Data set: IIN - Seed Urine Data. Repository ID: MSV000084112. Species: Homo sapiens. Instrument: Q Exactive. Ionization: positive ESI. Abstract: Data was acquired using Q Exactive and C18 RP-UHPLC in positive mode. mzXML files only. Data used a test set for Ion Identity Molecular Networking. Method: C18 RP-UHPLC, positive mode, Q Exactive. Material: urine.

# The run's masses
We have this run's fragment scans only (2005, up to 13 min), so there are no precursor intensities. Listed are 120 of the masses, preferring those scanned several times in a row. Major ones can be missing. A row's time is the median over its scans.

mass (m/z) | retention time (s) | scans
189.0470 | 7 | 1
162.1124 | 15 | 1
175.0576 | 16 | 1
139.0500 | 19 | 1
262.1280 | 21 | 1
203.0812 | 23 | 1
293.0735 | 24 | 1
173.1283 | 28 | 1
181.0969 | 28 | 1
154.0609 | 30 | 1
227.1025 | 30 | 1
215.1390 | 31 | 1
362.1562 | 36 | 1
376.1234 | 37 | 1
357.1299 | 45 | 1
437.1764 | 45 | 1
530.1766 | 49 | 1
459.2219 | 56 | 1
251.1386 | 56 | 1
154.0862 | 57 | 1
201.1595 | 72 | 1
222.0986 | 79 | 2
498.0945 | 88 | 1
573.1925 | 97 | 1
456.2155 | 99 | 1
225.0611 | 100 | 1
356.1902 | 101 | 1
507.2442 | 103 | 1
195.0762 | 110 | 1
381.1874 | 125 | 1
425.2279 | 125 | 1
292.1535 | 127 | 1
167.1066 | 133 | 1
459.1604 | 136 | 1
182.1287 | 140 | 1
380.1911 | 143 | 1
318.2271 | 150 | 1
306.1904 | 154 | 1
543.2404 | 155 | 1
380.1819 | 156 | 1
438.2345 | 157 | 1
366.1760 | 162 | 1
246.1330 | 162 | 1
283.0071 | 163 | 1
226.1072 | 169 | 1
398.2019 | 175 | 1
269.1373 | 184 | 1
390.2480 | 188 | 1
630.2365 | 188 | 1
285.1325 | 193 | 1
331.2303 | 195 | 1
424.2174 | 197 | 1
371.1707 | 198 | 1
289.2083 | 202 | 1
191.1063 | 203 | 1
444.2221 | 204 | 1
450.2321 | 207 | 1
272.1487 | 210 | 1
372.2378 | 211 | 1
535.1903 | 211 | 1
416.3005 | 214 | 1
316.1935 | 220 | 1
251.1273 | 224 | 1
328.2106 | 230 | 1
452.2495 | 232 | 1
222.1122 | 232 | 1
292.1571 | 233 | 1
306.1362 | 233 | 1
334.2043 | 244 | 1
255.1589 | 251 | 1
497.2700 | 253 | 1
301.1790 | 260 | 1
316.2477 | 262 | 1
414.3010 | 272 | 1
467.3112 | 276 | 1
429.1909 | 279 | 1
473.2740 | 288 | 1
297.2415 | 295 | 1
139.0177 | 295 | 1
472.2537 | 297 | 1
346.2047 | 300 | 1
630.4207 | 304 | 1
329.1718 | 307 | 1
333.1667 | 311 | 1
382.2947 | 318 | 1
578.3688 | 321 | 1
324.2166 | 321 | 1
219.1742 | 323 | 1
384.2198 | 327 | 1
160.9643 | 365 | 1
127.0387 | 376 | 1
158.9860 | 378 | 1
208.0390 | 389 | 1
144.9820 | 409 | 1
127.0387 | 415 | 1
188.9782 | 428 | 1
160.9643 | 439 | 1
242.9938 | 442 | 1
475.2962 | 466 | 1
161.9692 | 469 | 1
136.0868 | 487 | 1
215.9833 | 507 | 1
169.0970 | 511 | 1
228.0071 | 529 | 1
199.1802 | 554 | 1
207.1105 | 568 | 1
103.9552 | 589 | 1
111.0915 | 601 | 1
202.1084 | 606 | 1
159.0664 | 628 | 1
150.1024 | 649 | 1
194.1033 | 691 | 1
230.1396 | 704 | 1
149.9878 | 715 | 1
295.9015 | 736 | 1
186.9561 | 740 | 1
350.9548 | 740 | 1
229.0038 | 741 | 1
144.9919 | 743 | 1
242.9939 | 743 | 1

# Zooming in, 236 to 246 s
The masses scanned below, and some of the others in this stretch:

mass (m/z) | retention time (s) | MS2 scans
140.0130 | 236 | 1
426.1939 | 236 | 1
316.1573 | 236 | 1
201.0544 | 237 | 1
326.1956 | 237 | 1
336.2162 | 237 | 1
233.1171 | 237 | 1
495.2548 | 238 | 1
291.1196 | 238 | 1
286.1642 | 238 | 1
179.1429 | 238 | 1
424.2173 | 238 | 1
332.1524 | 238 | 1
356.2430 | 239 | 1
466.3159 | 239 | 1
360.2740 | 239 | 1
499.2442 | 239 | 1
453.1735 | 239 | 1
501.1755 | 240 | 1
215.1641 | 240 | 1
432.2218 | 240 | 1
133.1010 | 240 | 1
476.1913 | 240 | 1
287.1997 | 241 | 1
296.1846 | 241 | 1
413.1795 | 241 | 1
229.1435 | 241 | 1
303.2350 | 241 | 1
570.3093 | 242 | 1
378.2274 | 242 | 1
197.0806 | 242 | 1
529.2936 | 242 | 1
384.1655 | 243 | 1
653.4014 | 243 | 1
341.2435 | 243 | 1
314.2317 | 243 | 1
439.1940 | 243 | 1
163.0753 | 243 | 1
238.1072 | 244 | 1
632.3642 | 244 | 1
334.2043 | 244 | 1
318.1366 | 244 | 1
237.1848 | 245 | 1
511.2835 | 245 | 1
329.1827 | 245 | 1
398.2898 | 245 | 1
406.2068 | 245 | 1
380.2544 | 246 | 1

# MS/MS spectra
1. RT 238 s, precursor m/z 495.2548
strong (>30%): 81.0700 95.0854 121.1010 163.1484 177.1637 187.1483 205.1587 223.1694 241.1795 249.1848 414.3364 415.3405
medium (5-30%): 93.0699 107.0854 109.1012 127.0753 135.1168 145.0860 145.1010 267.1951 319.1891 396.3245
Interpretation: Formula candidates: C21H39N2O11+, score 0.20. Low-mass fragments fit 163.1484 C12H19+, 145.1010 C11H13+, 145.0860 C7H13O3+, 135.1168 C10H15+, 127.0753 C7H11O2+, 121.1010 C9H13+, 109.1012 C8H13+, 107.0854 C8H11+, 95.0854 C7H11+, 93.0699 C7H9+, 81.0700 C6H9+.

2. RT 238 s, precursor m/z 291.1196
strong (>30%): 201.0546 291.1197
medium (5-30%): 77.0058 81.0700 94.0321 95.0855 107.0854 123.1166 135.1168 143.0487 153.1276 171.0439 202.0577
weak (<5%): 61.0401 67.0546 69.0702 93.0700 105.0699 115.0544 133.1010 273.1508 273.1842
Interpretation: Tentative composition C14H20NaO5+. Another ion of the same compound would help confirm this.

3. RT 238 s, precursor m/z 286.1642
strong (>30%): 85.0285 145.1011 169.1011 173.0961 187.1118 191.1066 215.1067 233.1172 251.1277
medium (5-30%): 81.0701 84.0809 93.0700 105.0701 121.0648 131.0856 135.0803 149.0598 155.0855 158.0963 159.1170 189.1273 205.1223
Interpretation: Level 3: CAR 7:2;O | C14H23NO5 | [M+H]+. The places of the oxygens and of any double bond are not determined.
Assigned peaks:
- 251.1277 C14H19O4+ (loss of H2O + NH3)
- 233.1172 C14H17O3+ (loss of 2 H2O + NH3)
- 215.1067 C14H15O2+
- 205.1223 C13H17O2+
- 191.1066 C12H15O2+
- 189.1273 C13H17O+
- 187.1118 C13H15O+
- 173.0961 C12H13O+
- 169.1011 C13H13+
- 159.1170 C12H15+
- 158.0963 C11H12N+
- 155.0855 C12H11+
- 149.0598 C9H9O2+
- 145.1011 C11H13+
- 135.0803 C9H11O+
- 131.0856 C10H11+
- 121.0648 C8H9O+
- 105.0701 C8H9+
- 93.0700 C7H9+
- 85.0285 C4H5O2+
- 84.0809 C5H10N+
- 81.0701 C6H9+

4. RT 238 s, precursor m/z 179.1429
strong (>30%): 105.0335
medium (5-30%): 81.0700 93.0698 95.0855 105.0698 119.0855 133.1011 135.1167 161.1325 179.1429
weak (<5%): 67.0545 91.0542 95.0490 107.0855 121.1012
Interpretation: Ion formula C12H19O+; adduct and structure open. Some main peaks are unassigned, so the spectrum may be mixed.

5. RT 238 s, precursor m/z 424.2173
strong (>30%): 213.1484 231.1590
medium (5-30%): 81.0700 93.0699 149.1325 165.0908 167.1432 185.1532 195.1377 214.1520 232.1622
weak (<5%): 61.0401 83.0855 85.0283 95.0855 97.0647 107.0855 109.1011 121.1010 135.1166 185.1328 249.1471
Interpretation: C18H34NO10+; most likely C18H30O10 as [M+NH4]+. No structure assigned. Confidence 0.98.
Assigned peaks:
- 231.1590 C12H23O4+
- 213.1484 C12H21O3+
- 195.1377 C12H19O2+
- 185.1532 C11H21O2+
- 167.1432 C11H19O+
- 165.0908 C10H13O2+
- 149.1325 C11H17+
- 135.1166 C10H15+
- 109.1011 C8H13+
- 107.0855 C8H11+
- 97.0647 C6H9O+
- 95.0855 C7H11+
- 93.0699 C7H9+
- 85.0283 C4H5O2+
- 83.0855 C6H11+
- 81.0700 C6H9+

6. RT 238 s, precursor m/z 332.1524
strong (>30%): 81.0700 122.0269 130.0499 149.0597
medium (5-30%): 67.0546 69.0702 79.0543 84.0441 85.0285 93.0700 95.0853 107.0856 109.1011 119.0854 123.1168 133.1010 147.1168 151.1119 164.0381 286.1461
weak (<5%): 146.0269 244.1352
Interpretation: C15H26NO5S+; most likely C15H25NO5S as [M+H]+. No structure assigned. Confidence 0.93. Likely class: Carboxylic acids and derivatives.
Assigned peaks:
- 286.1461 C14H24NO3S+ (loss of CH2O2)
- 164.0381 C5H10NO3S+
- 151.1119 C10H15O+
- 149.0597 C9H9O2+
- 147.1168 C11H15+
- 146.0269 C5H8NO2S+
- 133.1010 C10H13+
- 130.0499 C5H8NO3+
- 123.1168 C9H15+
- 122.0269 C3H8NO2S+
- 119.0854 C9H11+
- 109.1011 C8H13+
- 107.0856 C8H11+
- 95.0853 C7H11+
- 93.0700 C7H9+
- 85.0285 C4H5O2+
- 84.0441 C4H6NO+
- 81.0700 C6H9+
- 79.0543 C6H7+
- 69.0702 C5H9+
- 67.0546 C5H7+

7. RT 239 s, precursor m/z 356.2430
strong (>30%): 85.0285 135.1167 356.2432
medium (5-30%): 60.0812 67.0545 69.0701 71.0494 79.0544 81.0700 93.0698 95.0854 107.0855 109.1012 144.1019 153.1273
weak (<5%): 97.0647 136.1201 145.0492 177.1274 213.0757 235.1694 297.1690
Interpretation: C19H34NO5+; most likely C19H33NO5 as [M+H]+. No structure assigned. Confidence 0.95.
Assigned peaks:
- 356.2432 C19H34NO5+ (precursor)
- 297.1690 C16H25O5+ (loss of C3H9N)
- 213.0757 C10H13O5+
- 153.1273 C10H17O+
- 144.1019 C7H14NO2+
- 135.1167 C10H15+
- 109.1012 C8H13+
- 107.0855 C8H11+
- 95.0854 C7H11+
- 93.0698 C7H9+
- 85.0285 C4H5O2+
- 81.0700 C6H9+
- 79.0544 C6H7+
- 71.0494 C4H7O+
- 69.0701 C5H9+
- 67.0545 C5H7+
- 60.0812 C3H10N+

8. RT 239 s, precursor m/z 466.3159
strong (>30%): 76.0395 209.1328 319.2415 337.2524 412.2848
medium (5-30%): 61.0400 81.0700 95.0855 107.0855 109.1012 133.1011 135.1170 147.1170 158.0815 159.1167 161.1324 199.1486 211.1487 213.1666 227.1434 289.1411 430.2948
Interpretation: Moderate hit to glycocholic acid, CC(CCC(O)=NCC(=O)O)C1CCC2C3C(O)CC4CC(O)CCC4(C)C3CC(O)C12C; C26H43NO6 as [M+H]+. The formula is firmer than the structure. Compound class: Lipids and lipid-like molecules / Steroids and steroid derivatives.
Assigned peaks:
- 430.2948 C26H40NO4+ (loss of 2 H2O)
- 412.2848 C26H38NO3+ (loss of 3 H2O)
- 337.2524 C24H33O+
- 319.2415 C24H31+
- 227.1434 C16H19O+
- 211.1487 C16H19+
- 209.1328 C16H17+
- 199.1486 C15H19+
- 161.1324 C12H17+
- 159.1167 C12H15+
- 158.0815 C7H12NO3+
- 147.1170 C11H15+
- 135.1170 C10H15+
- 133.1011 C10H13+
- 109.1012 C8H13+
- 107.0855 C8H11+
- 95.0855 C7H11+
- 81.0700 C6H9+
- 76.0395 C2H6NO2+

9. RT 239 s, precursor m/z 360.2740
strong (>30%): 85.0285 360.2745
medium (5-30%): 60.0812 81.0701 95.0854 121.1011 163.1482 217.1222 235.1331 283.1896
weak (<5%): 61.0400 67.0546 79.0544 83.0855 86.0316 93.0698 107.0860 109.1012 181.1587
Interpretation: Level 3: CAR 12:0;O | C19H37NO5 | [M+H]+.
Assigned peaks:
- 360.2745 C19H38NO5+ (precursor)
- 283.1896 C16H27O4+
- 181.1587 C12H21O+
- 163.1482 C12H19+
- 121.1011 C9H13+
- 95.0854 C7H11+
- 93.0698 C7H9+
- 85.0285 C4H5O2+
- 81.0701 C6H9+
- 60.0812 C3H10N+

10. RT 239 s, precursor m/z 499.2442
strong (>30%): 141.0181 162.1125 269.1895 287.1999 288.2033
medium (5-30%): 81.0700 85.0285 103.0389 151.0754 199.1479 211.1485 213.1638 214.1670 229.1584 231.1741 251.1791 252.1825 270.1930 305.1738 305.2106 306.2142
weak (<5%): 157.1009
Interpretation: Formula candidates: C27H35N2O7+, score 0.20. Low-mass fragments fit 162.1125 C7H16NO3+, 103.0389 C4H7O3+, 85.0285 C4H5O2+, 81.0700 C6H9+.

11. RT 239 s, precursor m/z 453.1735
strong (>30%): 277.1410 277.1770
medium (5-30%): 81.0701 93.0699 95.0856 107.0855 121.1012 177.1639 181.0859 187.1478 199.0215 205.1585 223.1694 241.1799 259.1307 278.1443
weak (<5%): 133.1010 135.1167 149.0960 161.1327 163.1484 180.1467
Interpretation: Tentative composition C22H29O10+. This scan alone may not settle the call.

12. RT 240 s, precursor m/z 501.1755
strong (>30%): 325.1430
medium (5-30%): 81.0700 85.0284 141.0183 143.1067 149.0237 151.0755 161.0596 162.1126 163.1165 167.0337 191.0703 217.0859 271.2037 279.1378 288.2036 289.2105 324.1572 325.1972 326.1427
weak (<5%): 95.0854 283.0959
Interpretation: C26H29O10+; most likely C26H28O10 as [M+H]+. No structure assigned. Confidence 0.71.
Assigned peaks:
- 325.1430 C20H21O4+
- 283.0959 C17H15O4+
- 279.1378 C19H19O2+
- 217.0859 C13H13O3+
- 191.0703 C11H11O3+
- 167.0337 C8H7O4+
- 161.0596 C10H9O2+
- 151.0755 C9H11O2+
- 149.0237 C8H5O3+
- 143.1067 C8H15O2+
- 141.0183 C6H5O4+
- 95.0854 C7H11+
- 85.0284 C4H5O2+
- 81.0700 C6H9+

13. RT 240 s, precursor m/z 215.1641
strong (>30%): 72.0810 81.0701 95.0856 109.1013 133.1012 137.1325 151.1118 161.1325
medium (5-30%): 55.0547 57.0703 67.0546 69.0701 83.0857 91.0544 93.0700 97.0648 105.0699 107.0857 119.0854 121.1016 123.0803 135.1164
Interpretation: C12H23O3+; most likely C12H22O3 as [M+H]+. No structure assigned. Confidence 0.91.
Assigned peaks:
- 161.1325 C12H17+ (loss of 3 H2O)
- 151.1118 C10H15O+
- 137.1325 C10H17+ (loss of C2H6O3)
- 135.1164 C10H15+
- 133.1012 C10H13+
- 121.1016 C9H13+
- 119.0854 C9H11+
- 109.1013 C8H13+
- 107.0857 C8H11+
- 105.0699 C8H9+
- 97.0648 C6H9O+
- 95.0856 C7H11+
- 93.0700 C7H9+
- 91.0544 C7H7+
- 83.0857 C6H11+
- 81.0701 C6H9+
- 69.0701 C5H9+
- 67.0546 C5H7+
- 57.0703 C4H9+
- 55.0547 C4H7+

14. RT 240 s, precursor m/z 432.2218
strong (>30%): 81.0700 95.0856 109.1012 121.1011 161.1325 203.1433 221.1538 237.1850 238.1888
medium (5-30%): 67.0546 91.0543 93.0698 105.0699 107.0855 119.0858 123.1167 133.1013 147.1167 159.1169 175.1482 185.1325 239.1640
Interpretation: C20H34NO9+; most likely C20H30O9 as [M+NH4]+. No structure assigned. Confidence 0.80.
Assigned peaks:
- 239.1640 C14H23O3+
- 237.1850 C15H25O2+
- 221.1538 C14H21O2+
- 203.1433 C14H19O+
- 185.1325 C14H17+
- 175.1482 C13H19+
- 161.1325 C12H17+
- 159.1169 C12H15+
- 147.1167 C11H15+
- 133.1013 C10H13+
- 123.1167 C9H15+
- 121.1011 C9H13+
- 119.0858 C9H11+
- 109.1012 C8H13+
- 107.0855 C8H11+
- 105.0699 C8H9+
- 95.0856 C7H11+
- 93.0698 C7H9+
- 91.0543 C7H7+
- 81.0700 C6H9+
- 67.0546 C5H7+

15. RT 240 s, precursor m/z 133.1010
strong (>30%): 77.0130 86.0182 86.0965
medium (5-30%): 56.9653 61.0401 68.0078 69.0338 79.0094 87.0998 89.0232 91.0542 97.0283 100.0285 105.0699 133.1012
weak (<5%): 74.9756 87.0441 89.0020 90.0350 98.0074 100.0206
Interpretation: Losses from the precursor: C2H4 to 105.0699, C3H6 to 91.0542. Low-mass fragments fit 105.0699 C8H9+, 91.0542 C7H7+.

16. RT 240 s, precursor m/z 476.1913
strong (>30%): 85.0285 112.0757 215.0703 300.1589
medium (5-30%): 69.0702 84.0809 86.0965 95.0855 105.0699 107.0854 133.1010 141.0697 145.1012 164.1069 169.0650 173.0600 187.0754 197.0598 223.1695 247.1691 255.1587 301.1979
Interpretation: C24H30NO9+; most likely C24H29NO9 as [M+H]+. No structure assigned. Confidence 0.81.
Assigned peaks:
- 300.1589 C18H22NO3+
- 255.1587 C14H23O4+
- 247.1691 C16H23O2+
- 223.1695 C14H23O2+
- 215.0703 C13H11O3+
- 197.0598 C13H9O2+
- 187.0754 C12H11O2+
- 173.0600 C11H9O2+
- 169.0650 C12H9O+
- 164.1069 C10H14NO+
- 145.1012 C11H13+
- 141.0697 C11H9+
- 133.1010 C10H13+
- 112.0757 C6H10NO+
- 107.0854 C8H11+
- 105.0699 C8H9+
- 95.0855 C7H11+
- 86.0965 C5H12N+
- 85.0285 C4H5O2+
- 84.0809 C5H10N+
- 69.0702 C5H9+

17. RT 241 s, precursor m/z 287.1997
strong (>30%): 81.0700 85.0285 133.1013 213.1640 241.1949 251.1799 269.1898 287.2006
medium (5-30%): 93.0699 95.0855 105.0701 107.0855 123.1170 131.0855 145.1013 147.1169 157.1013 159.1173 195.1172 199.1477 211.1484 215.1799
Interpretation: Ion formula C19H27O2+; adduct and structure open. Confidence 1.00. Likely class: Steroids and steroid derivatives.
Assigned peaks:
- 287.2006 C19H27O2+ (precursor)
- 269.1898 C19H25O+ (loss of H2O)
- 251.1799 C19H23+ (loss of 2 H2O)
- 241.1949 C18H25+ (loss of CH2O2)
- 215.1799 C16H23+ (loss of C3H4O2)
- 213.1640 C16H21+ (loss of C3H6O2)
- 211.1484 C16H19+ (loss of C3H8O2)
- 199.1477 C15H19+ (loss of C4H8O2)
- 159.1173 C12H15+
- 157.1013 C12H13+
- 147.1169 C11H15+
- 145.1013 C11H13+
- 133.1013 C10H13+
- 131.0855 C10H11+
- 123.1170 C9H15+
- 107.0855 C8H11+
- 105.0701 C8H9+
- 95.0855 C7H11+
- 93.0699 C7H9+
- 85.0285 C4H5O2+
- 81.0700 C6H9+

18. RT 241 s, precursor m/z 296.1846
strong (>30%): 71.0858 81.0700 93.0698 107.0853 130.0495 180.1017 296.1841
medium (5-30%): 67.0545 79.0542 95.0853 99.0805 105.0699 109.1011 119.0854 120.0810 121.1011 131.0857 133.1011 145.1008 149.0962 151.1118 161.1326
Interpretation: Ion C16H26NO4+; neutral C16H25NO4, RDBE 5; structure open.
Assigned peaks:
- 296.1841 C16H26NO4+ (precursor)
- 180.1017 C10H14NO2+
- 161.1326 C12H17+
- 151.1118 C10H15O+
- 149.0962 C10H13O+
- 145.1008 C11H13+
- 133.1011 C10H13+
- 131.0857 C10H11+
- 130.0495 C5H8NO3+
- 121.1011 C9H13+
- 120.0810 C8H10N+
- 119.0854 C9H11+
- 109.1011 C8H13+
- 107.0853 C8H11+
- 105.0699 C8H9+
- 99.0805 C6H11O+
- 95.0853 C7H11+
- 93.0698 C7H9+
- 81.0700 C6H9+
- 79.0542 C6H7+
- 71.0858 C5H11+
- 67.0545 C5H7+

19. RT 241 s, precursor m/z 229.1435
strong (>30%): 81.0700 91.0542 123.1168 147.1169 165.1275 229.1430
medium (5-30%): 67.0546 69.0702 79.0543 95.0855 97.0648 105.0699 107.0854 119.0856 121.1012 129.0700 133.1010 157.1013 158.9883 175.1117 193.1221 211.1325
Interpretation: Lipid FA 12:2;O2 (C12H20O4, [M+H]+), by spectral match.
Assigned peaks:
- 229.1430 C12H21O4+ (precursor)
- 193.1221 C12H17O2+ (loss of 2 H2O)
- 175.1117 C12H15O+ (loss of 3 H2O)
- 165.1275 C11H17O+ (loss of CH2O2 + H2O)
- 157.1013 C12H13+
- 147.1169 C11H15+
- 133.1010 C10H13+
- 129.0700 C10H9+
- 123.1168 C9H15+
- 121.1012 C9H13+
- 119.0856 C9H11+
- 107.0854 C8H11+
- 105.0699 C8H9+
- 97.0648 C6H9O+
- 95.0855 C7H11+
- 91.0542 C7H7+
- 81.0700 C6H9+
- 79.0543 C6H7+
- 69.0702 C5H9+
- 67.0546 C5H7+

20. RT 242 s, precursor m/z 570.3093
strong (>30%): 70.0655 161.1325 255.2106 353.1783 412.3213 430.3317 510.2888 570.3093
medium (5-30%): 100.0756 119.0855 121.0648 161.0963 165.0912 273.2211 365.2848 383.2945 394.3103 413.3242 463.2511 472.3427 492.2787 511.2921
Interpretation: C29H48NO8S+; most likely C29H47NO8S as [M+H]+. No structure assigned. Confidence 0.93. Likely class: Steroids and steroid derivatives.
Assigned peaks:
- 570.3093 C29H48NO8S+ (precursor)
- 510.2888 C27H44NO6S+ (loss of C2H4O2)
- 492.2787 C27H42NO5S+ (loss of C2H6O3)
- 472.3427 C29H46NO4+ (loss of H2O4S)
- 463.2511 C26H39O5S+
- 430.3317 C27H44NO3+
- 412.3213 C27H42NO2+
- 394.3103 C27H40NO+
- 383.2945 C26H39O2+
- 365.2848 C26H37O+
- 353.1783 C19H29O4S+
- 273.2211 C19H29O+
- 255.2106 C19H27+
- 165.0912 C10H13O2+
- 161.1325 C12H17+
- 161.0963 C11H13O+
- 121.0648 C8H9O+
- 119.0855 C9H11+
- 100.0756 C5H10NO+
- 70.0655 C4H8N+

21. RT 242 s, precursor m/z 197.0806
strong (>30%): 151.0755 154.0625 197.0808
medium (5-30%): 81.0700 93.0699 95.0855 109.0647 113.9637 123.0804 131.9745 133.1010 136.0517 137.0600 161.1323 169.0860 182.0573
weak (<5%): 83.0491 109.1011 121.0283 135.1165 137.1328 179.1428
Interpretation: Ion formula C10H13O4+; adduct and structure open. Confidence 1.00.
Assigned peaks:
- 197.0808 C10H13O4+ (precursor)
- 182.0573 C9H10O4+•
- 169.0860 C9H13O3+ (loss of CO)
- 154.0625 C8H10O3+•
- 151.0755 C9H11O2+ (loss of CH2O2)
- 137.0600 C8H9O2+ (loss of C2H4O2)
- 136.0517 C8H8O2+•
- 123.0804 C8H11O+ (loss of C2H2O3)
- 121.0283 C7H5O2+ (loss of C3H8O2)
- 109.1011 C8H13+ (loss of C2O4)
- 109.0647 C7H9O+ (loss of C3H4O3)
- 95.0855 C7H11+
- 93.0699 C7H9+
- 83.0491 C5H7O+
- 81.0700 C6H9+

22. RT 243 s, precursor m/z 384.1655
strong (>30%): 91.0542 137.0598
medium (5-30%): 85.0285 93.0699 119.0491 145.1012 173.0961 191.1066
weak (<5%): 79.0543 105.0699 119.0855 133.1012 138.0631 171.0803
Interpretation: C18H26NO8+; most likely C18H22O8 as [M+NH4]+. No structure assigned. Confidence 0.93.
Assigned peaks:
- 191.1066 C12H15O2+
- 173.0961 C12H13O+
- 171.0803 C12H11O+
- 145.1012 C11H13+
- 137.0598 C8H9O2+
- 119.0491 C8H7O+
- 93.0699 C7H9+
- 91.0542 C7H7+
- 85.0285 C4H5O2+

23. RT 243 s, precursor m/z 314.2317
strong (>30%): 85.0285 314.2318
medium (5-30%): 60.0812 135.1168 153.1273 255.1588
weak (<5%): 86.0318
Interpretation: [M]+ of CAR 10:1, C17H32NO4; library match, given at the level the spectrum supports. Class: acylcarnitine.
Assigned peaks:
- 314.2318 C17H32NO4+ (precursor)
- 255.1588 C14H23O4+ (loss of C3H9N)
- 153.1273 C10H17O+
- 135.1168 C10H15+
- 85.0285 C4H5O2+
- 60.0812 C3H10N+

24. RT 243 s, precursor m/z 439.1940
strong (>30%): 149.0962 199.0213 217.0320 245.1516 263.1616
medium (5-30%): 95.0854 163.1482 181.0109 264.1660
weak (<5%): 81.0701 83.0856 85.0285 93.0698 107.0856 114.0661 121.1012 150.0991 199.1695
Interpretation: C20H32NaO9+; most likely C20H32O9 as [M+Na]+. No structure assigned. Confidence 0.96.
Assigned peaks:
- 263.1616 C14H24NaO3+
- 245.1516 C14H22NaO2+
- 217.0320 C6H10NaO7+
- 199.1695 C12H23O2+
- 199.0213 C6H8NaO6+
- 181.0109 C6H6NaO5+
- 163.1482 C12H19+
- 149.0962 C10H13O+
- 95.0854 C7H11+
- 93.0698 C7H9+
- 81.0701 C6H9+

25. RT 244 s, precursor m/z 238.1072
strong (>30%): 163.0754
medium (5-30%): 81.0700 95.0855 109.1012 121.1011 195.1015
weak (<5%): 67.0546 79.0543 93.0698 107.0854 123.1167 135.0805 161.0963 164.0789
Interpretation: Ion formula C12H16NO4+; adduct and structure open. Confidence 1.00.
Assigned peaks:
- 195.1015 C11H15O3+ (loss of HNCO)
- 163.0754 C10H11O2+ (loss of C2H5NO2)
- 135.0805 C9H11O+
- 123.1167 C9H15+
- 121.1011 C9H13+
- 109.1012 C8H13+
- 107.0854 C8H11+
- 95.0855 C7H11+
- 81.0700 C6H9+

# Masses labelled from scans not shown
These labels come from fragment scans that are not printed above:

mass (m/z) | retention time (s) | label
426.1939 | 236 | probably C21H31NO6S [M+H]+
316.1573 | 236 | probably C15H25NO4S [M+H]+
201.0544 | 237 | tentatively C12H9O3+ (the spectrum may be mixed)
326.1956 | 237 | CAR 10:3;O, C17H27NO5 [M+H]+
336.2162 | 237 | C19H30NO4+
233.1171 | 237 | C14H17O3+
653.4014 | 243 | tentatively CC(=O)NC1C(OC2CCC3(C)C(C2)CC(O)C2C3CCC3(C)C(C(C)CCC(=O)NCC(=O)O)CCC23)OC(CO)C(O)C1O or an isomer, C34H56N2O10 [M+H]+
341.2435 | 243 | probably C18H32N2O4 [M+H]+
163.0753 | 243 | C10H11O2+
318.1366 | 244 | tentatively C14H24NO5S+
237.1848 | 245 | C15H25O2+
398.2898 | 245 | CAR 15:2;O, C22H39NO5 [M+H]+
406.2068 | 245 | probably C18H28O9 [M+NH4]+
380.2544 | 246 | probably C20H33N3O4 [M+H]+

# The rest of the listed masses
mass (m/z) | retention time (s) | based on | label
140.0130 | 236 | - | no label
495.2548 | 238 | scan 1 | no label
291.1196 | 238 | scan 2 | tentatively C14H20NaO5+
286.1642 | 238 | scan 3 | CAR 7:2;O, C14H23NO5 [M+H]+
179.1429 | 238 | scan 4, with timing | probably [M+H-2H2O]+ of the molecule that gives 215.1641 (C12H22O3)
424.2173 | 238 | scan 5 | probably C18H30O10 [M+NH4]+
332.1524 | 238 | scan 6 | probably C15H25NO5S [M+H]+
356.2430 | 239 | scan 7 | probably C19H33NO5 [M+H]+
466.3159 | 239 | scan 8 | tentatively glycocholic acid or an isomer, C26H43NO6 [M+H]+
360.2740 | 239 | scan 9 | CAR 12:0;O, C19H37NO5 [M+H]+
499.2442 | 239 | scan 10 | no label
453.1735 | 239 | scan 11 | tentatively C22H29O10+
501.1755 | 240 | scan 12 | probably C26H28O10 [M+H]+
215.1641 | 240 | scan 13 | probably C12H22O3 [M+H]+
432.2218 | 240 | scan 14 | probably C20H30O9 [M+NH4]+
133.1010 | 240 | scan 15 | no label
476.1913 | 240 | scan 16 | probably C24H29NO9 [M+H]+
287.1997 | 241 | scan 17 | C19H27O2+
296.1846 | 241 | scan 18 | C16H26NO4+
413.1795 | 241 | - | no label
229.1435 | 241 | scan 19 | putatively FA 12:2;O2, C12H20O4 [M+H]+
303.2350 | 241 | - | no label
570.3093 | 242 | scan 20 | probably C29H47NO8S [M+H]+
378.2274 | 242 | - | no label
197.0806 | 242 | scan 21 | C10H13O4+
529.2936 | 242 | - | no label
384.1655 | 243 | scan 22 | probably C18H22O8 [M+NH4]+
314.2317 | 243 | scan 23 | putatively CAR 10:1, C17H32NO4 [M]+
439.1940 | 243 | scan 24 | probably C20H32O9 [M+Na]+
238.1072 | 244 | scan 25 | C12H16NO4+
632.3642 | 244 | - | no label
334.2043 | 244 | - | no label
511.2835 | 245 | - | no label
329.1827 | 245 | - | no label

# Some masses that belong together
- At 240 s, 2 masses probably come from one molecule, C12H22O3: 215.1641 [M+H]+ and 179.1429 [M+H-2H2O]+.